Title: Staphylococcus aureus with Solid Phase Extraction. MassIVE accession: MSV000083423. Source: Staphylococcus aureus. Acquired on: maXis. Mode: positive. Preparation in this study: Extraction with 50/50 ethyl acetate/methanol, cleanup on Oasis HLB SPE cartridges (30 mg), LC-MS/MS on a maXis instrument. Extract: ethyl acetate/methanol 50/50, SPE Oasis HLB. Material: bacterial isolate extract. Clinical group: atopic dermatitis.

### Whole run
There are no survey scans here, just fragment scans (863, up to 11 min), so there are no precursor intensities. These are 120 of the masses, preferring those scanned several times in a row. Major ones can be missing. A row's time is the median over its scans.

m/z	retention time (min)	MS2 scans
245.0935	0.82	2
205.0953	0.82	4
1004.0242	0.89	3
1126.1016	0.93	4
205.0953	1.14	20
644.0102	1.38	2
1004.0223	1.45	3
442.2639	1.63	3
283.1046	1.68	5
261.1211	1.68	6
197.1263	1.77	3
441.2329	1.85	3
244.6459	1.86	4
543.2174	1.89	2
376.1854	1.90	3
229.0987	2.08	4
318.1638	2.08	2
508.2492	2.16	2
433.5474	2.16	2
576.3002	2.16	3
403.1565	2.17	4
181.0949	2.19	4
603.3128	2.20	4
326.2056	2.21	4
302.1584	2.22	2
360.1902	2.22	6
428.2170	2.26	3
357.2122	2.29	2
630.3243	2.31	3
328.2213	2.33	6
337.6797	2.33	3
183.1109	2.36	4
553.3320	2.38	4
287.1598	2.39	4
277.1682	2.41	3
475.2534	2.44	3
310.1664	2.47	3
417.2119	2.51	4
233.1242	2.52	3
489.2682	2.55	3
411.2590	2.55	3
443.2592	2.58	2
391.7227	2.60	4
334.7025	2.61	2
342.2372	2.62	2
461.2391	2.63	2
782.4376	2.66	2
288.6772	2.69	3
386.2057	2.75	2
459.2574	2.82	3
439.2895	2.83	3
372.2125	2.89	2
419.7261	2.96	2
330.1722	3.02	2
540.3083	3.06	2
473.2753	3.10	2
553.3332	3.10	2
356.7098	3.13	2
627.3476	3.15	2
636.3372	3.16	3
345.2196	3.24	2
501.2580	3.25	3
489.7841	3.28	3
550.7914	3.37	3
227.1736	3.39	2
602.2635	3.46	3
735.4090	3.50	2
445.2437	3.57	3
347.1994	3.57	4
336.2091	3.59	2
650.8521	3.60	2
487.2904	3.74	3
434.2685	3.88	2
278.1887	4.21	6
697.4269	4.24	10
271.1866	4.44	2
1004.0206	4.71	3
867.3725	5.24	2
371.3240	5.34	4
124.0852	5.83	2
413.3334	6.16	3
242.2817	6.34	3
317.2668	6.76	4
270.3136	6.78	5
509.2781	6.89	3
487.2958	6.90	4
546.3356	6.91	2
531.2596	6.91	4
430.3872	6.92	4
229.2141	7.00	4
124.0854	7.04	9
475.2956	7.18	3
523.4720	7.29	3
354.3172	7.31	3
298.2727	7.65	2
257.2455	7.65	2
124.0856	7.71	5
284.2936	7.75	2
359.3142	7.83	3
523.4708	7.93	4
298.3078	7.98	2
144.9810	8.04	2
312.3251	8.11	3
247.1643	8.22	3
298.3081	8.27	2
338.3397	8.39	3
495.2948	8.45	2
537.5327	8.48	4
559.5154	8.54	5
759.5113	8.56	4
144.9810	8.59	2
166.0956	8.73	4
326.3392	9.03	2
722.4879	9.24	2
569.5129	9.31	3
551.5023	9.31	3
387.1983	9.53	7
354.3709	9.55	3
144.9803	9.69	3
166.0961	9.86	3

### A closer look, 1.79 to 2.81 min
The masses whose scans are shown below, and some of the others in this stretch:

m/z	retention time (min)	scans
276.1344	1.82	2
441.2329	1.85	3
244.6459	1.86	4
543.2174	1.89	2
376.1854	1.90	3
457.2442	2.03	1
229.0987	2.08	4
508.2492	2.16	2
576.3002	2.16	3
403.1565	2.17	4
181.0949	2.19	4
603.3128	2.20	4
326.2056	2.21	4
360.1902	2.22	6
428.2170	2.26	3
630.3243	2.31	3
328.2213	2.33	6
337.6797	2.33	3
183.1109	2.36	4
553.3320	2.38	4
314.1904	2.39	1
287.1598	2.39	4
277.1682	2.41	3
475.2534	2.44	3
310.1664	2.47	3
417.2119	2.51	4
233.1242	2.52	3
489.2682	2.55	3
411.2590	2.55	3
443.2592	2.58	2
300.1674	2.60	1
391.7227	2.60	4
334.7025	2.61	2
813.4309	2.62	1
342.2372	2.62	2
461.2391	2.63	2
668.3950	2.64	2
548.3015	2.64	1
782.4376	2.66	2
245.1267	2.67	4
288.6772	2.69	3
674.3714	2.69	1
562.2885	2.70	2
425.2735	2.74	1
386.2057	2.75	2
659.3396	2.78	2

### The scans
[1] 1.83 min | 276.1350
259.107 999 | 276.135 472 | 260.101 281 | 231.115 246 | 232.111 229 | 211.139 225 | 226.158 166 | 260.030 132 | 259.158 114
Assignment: Tentatively Cyclo(S-Phe-S-Gln), NC(=O)CCC1NC(=O)C(Cc2ccccc2)NC1=O or a related isomer (C14H17N3O3, [M+H]+). Estimated probability 0.59. Class: Carboxylic acids and derivatives. This scan alone may not settle the call.
Peaks: 276.135 = precursor; 260.101 = C13H14N3O3+ (loss of CH4); 259.107 = C14H15N2O3+ (loss of NH3)

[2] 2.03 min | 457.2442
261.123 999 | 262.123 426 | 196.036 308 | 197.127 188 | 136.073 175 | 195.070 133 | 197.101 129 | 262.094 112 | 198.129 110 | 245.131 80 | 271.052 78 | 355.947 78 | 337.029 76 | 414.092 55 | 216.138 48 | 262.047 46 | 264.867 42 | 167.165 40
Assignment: Formula candidates: C24H33N4O5+, score 0.10.

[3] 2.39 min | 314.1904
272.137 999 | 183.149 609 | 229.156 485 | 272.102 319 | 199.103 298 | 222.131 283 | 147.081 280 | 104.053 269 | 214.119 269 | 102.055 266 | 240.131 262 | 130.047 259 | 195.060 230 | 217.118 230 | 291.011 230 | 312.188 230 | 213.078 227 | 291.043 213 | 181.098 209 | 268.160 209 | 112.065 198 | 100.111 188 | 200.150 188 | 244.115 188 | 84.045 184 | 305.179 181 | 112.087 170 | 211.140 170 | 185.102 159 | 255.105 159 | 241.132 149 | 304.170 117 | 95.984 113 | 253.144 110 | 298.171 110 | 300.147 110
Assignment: Low-mass fragments fit 102.055 C4H8NO2+, 100.111 C6H14N+, 84.045 C4H6NO+. Commonly read as 84.045 (glutamate or glutamine fragment), though other structures fit.

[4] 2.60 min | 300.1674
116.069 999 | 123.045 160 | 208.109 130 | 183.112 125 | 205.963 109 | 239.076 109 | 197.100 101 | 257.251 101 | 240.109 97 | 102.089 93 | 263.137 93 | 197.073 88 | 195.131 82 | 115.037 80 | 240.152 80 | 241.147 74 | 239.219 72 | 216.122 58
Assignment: Formula candidates: C17H22N3O2+, score 0.10. Low-mass fragments fit 116.069 C5H10NO2+.

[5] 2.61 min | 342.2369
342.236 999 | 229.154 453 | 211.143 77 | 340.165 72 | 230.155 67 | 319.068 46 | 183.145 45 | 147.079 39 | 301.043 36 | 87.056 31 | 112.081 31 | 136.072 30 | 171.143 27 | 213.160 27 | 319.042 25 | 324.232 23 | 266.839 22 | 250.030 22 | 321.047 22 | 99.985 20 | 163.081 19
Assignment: Tentatively diprotin A, CCC(C)C(N)C(=O)N1CCCC1C(=O)NC(C(=O)O)C(C)CC or a related isomer (C17H31N3O4, [M+H]+). Estimated probability 0.58.
Possible structures for C17H31N3O4 [M+H]+ (probability): diprotin A, CCC(C)C(N)C(=O)N1CCCC1C(=O)NC(C(=O)O)C(C)CC: 41%; not listed: 59%
Peaks: 342.236 = precursor; 229.154 = C11H21N2O3+ (loss of C6H11NO); 213.160 = C11H21N2O2+ (loss of C6H11NO2); 211.143 = C11H19N2O2+ (loss of C6H13NO2); 147.079 = C10H11O+; 136.072 = C3H10N3O3+; 87.056 = C3H7N2O+

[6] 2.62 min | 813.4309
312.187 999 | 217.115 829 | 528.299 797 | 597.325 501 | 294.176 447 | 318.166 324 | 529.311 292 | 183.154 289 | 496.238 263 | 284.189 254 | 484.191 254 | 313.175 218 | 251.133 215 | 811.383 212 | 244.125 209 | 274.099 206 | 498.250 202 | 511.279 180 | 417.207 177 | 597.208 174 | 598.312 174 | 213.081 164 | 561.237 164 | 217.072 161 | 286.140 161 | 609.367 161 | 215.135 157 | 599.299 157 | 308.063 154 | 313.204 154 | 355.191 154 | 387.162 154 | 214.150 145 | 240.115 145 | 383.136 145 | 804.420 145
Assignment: Likely formula C36H60N8O13 ([M+H]+, ion C36H61N8O13+). This scan alone may not settle the call. Estimated probability 0.73.
Peaks: 294.176 = C10H24N5O5+; 284.189 = C9H26N5O5+; 244.125 = C5H18N5O6+; 240.115 = C14H14N3O+

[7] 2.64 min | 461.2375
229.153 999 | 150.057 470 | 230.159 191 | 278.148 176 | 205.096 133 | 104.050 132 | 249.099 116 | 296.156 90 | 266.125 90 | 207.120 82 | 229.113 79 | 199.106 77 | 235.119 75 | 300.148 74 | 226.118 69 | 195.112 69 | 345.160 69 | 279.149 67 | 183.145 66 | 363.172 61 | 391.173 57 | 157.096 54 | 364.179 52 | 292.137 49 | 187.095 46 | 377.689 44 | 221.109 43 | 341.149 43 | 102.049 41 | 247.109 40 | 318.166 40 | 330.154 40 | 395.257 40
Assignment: Likely formula C20H36N4O6S ([M+H]+, ion C20H37N4O6S+). Estimated probability 0.88. Class: Carboxylic acids and derivatives. This scan alone may not settle the call.
Possible structures for C20H36N4O6S [M+H]+ (probability): CCC(C)C(NC(=O)C1CCCN1C(=O)C(CCSC)NC(=O)C(N)C(C)O)C(=O)O (in silico): 10%; CSCCC(NC(=O)C(N)C(C)O)C(=O)N1CCCC1C(=O)NC(CC(C)C)C(=O)O (in silico): 5%; not listed: 85%
Peaks: 364.179 = C16H30NO6S+ (loss of C4H7N3); 330.154 = C19H24NO2S+; 278.148 = C14H20N3O3+; 229.153 = C11H21N2O3+; 226.118 = C10H16N3O3+; 205.096 = C11H13N2O2+; 199.106 = C9H15N2O3+; 195.112 = C10H15N2O2+; 187.095 = C9H15O4+; 157.096 = C7H13N2O2+; 150.057 = C5H12NO2S+; 104.050 = C7H6N+

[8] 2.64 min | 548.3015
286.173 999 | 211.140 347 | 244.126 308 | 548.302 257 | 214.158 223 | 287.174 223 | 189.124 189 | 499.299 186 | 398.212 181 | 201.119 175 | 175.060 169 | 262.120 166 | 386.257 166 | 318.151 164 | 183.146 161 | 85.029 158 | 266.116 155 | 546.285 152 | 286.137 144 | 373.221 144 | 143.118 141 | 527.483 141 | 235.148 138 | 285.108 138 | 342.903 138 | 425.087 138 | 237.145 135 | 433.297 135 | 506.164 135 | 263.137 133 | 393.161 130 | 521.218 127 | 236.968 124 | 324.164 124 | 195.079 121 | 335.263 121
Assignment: Likely formula C27H41N5O7 ([M+H]+, ion C27H42N5O7+). Estimated probability 0.90. Class: Polypeptides. This scan alone may not settle the call.
Possible structures for C27H41N5O7 [M+H]+ (probability): CC(C)CC(NC(=O)C1CCCN1C(=O)C(NC(=O)C(N)Cc1ccc(O)cc1)C(C)C)C(=O)NCC(=O)O (in silico): 6%; CCC(C)C(NC(=O)C1CCCN1C(=O)C(NC(=O)C(N)Cc1ccc(O)cc1)C(C)C)C(=O)NCC(=O)O (in silico): 4%; not listed: 90%
Peaks: 548.302 = precursor; 398.212 = C20H32NO7+ (loss of C7H10N4); 393.161 = C19H25N2O7+ (loss of C8H17N3); 335.263 = C15H35N4O4+; 324.164 = C14H22N5O4+; 318.151 = C14H24NO7+; 266.116 = C17H16NO2+; 263.137 = C14H19N2O3+; 235.148 = C18H19+; 214.158 = C15H20N+; 211.140 = C6H19N4O4+; 195.079 = C14H11O+; 189.124 = C8H17N2O3+; 143.118 = C7H15N2O+; 85.029 = C4H5O2+

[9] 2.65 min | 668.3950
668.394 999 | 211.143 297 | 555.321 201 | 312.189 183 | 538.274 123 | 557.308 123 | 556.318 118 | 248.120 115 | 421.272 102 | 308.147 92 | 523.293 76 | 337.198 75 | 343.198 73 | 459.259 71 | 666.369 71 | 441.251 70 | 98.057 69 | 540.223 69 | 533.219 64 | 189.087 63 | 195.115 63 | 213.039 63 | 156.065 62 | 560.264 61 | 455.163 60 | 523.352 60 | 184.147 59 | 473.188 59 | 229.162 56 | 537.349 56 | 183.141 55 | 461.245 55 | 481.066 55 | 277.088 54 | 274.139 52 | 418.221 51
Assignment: Best ion formula, uncertain: C31H54N7O9+. This scan alone may not settle the call. Estimated probability 0.69.
Possible structures for C31H53N7O9 [M+H]+ (probability): CCC(C)C(N)C(=O)N1CCCC1C(=O)N1CCCC1C(=O)NC(CC(C)C)C(=O)NC(C(=O)NC(CCC(N)=O)C(=O)O)C(C)O: 24%; not listed: 76%
Peaks: 668.394 = precursor; 557.308 = C28H41N6O6+; 538.274 = C26H40N3O9+ (loss of C5H14N4); 248.120 = C16H14N3+; 211.143 = C11H19N2O2+; 195.115 = C15H15+; 156.065 = C7H10NO3+

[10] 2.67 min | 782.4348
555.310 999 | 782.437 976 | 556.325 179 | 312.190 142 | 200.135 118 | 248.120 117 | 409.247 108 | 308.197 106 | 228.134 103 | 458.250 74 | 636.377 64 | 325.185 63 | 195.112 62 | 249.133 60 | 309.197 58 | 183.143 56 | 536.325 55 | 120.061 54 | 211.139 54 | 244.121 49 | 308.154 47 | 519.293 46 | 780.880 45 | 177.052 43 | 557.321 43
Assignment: Tentatively CCC(C)C(NC(=O)C(N)CC(N)=O)C(=O)N1CCCC1C(=O)N1CCCC1C(=O)NC(CC(C)C)C(=O)NC(C(=O)NC(CCC(N)=O)C(=O)O)C(C)O or a related isomer (C35H59N9O11, [M+H]+). Estimated probability 0.52. Class: Polypeptides.
Possible structures for C35H59N9O11 [M+H]+ (probability): CCC(C)C(NC(=O)C(N)CC(N)=O)C(=O)N1CCCC1C(=O)N1CCCC1C(=O)NC(CC(C)C)C(=O)NC(C(=O)NC(CCC(N)=O)C(=O)O)C(C)O: 25%; not listed: 75%
Peaks: 782.437 = precursor; 228.134 = C10H18N3O3+; 195.112 = C10H15N2O2+

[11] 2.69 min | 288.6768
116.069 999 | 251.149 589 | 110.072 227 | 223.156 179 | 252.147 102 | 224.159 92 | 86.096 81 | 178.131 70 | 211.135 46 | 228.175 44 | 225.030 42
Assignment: Low-mass fragments fit 86.096 C5H12N+.

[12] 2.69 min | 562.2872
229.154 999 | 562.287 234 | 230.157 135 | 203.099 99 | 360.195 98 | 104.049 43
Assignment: Likely formula C24H43N5O8S ([M+H]+, ion C24H44N5O8S+). Estimated probability 0.87.
Peaks: 562.287 = precursor; 229.154 = C11H21N2O3+; 104.049 = C7H6N+

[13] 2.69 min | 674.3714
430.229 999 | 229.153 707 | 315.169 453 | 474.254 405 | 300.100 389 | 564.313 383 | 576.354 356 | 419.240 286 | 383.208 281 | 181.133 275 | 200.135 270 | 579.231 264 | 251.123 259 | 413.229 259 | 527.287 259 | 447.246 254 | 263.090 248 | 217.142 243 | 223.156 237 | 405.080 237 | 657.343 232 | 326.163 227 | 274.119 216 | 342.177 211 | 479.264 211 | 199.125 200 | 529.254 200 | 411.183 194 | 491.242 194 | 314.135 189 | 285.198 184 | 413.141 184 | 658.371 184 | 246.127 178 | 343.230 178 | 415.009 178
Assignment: Precursor loses NH3 to 657.343.

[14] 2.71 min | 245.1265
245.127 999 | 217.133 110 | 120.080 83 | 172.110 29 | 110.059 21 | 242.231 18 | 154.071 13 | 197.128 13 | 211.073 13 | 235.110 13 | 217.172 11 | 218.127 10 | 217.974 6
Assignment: [M+H]+ of C14H16N2O2; probably cyclo(L-Phe-D-Pro), O=C1NC(Cc2ccccc2)C(=O)N2CCCC12 or a near isomer. Estimated probability 0.89.
Peaks: 245.127 = precursor; 217.133 = C13H17N2O+ (loss of CO); 172.110 = C12H14N+ (loss of C2H3NO2); 120.080 = C8H10N+ (loss of C6H7NO2); 110.059 = C6H8NO+ (loss of C8H9NO)

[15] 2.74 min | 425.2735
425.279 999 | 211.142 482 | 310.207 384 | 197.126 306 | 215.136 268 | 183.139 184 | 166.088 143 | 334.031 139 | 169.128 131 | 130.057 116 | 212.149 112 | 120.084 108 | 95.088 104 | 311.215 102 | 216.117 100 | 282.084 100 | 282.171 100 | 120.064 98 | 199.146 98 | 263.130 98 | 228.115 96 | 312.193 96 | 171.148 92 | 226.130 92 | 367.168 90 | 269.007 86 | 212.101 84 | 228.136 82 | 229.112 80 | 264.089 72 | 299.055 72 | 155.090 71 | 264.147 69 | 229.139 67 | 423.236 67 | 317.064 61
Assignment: Likely formula C21H36N4O5 ([M+H]+, ion C21H37N4O5+). This scan alone may not settle the call. Estimated probability 0.88.
Possible structures for C21H36N4O5 [M+H]+ (probability): CC(C)CC(N)C(=O)N1CCCC1C(=O)NC(C(=O)N1CCCC1C(=O)O)C(C)C (in silico): 12%; CCC(C)C(N)C(=O)N1CCCC1C(=O)NC(C(=O)N1CCCC1C(=O)O)C(C)C (in silico): 3%; not listed: 85%
Peaks: 425.279 = precursor; 215.136 = C10H19N2O3+; 212.101 = C9H14N3O3+; 211.142 = C11H19N2O2+; 183.139 = C11H19O2+; 171.148 = C9H19N2O+

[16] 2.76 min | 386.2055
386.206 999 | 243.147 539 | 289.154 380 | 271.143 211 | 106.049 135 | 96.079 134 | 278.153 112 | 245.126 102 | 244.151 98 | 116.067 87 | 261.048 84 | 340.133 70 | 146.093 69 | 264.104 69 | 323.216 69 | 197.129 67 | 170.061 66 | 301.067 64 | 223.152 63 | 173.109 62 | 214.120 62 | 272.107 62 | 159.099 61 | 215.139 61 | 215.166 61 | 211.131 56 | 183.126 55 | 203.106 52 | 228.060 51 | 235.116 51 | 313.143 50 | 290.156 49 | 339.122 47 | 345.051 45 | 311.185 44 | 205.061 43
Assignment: Formula candidates: C19H33NO5P+, score 0.15. Precursor loses C8H13NO5 to 183.126. Low-mass fragments fit 106.049 C3H8NO3+.

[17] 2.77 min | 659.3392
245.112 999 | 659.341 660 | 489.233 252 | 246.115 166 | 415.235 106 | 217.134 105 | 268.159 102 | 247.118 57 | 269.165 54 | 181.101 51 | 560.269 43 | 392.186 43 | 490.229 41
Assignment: [M+H]+ of C32H46N6O9; probably CC(NC(=O)C(N)C(C)C)C(=O)N1CCCC1C(=O)NC(Cc1ccccc1)C(=O)N1CCCC1C(=O)NC(CCC(=O)O)C(=O)O or a near isomer. Estimated probability 0.76. Class: Carboxylic acids and derivatives.
Peaks: 659.341 = precursor; 560.269 = C27H38N5O8+ (loss of C5H9NO); 490.229 = C23H32N5O7+ (loss of C9H15NO2); 269.165 = C17H21N2O+; 268.159 = C8H22N5O5+; 217.134 = C13H17N2O+; 181.101 = C14H13+

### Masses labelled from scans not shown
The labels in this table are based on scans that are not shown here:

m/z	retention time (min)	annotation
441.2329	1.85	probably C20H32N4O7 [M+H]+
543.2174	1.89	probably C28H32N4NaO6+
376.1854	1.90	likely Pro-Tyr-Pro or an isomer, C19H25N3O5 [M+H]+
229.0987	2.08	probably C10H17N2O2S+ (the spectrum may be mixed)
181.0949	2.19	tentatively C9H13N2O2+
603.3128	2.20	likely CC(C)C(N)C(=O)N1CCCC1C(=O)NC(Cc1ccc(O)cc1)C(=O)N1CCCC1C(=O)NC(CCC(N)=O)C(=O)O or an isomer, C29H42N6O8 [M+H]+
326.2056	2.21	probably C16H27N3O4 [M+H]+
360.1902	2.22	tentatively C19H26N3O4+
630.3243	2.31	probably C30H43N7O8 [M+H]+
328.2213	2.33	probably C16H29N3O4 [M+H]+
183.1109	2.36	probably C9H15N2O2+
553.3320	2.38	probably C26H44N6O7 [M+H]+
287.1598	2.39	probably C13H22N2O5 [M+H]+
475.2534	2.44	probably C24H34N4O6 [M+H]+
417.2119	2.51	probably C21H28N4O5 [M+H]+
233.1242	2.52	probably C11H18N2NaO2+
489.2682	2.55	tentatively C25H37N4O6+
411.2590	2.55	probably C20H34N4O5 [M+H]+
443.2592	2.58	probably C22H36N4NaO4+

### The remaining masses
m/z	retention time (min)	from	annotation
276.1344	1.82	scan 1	tentatively Cyclo(S-Phe-S-Gln) or an isomer, C14H17N3O3 [M+H]+
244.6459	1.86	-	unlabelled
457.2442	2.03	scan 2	unlabelled
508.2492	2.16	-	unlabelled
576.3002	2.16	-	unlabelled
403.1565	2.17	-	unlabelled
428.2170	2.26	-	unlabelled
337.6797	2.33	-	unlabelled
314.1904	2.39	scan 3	unlabelled
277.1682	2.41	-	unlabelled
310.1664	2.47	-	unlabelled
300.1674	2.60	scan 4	unlabelled
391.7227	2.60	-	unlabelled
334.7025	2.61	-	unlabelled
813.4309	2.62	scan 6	probably C36H60N8O13 [M+H]+
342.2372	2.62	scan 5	tentatively diprotin A or an isomer, C17H31N3O4 [M+H]+
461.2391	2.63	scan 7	probably C20H36N4O6S [M+H]+
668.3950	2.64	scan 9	tentatively C31H54N7O9+
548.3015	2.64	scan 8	probably C27H41N5O7 [M+H]+
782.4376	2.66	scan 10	tentatively CCC(C)C(NC(=O)C(N)CC(N)=O)C(=O)N1CCCC1C(=O)N1CCCC1C(=O)NC(CC(C)C)C(=O)NC(C(=O)NC(CCC(N)=O)C(=O)O)C(C)O or an isomer, C35H59N9O11 [M+H]+
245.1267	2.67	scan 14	likely cyclo(L-Phe-D-Pro) or an isomer, C14H16N2O2 [M+H]+
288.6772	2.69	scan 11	unlabelled
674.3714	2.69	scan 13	unlabelled
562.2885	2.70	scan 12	probably C24H43N5O8S [M+H]+
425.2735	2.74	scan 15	probably C21H36N4O5 [M+H]+
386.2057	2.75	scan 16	unlabelled
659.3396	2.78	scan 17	likely CC(NC(=O)C(N)C(C)C)C(=O)N1CCCC1C(=O)NC(Cc1ccccc1)C(=O)N1CCCC1C(=O)NC(CCC(=O)O)C(=O)O or an isomer, C32H46N6O9 [M+H]+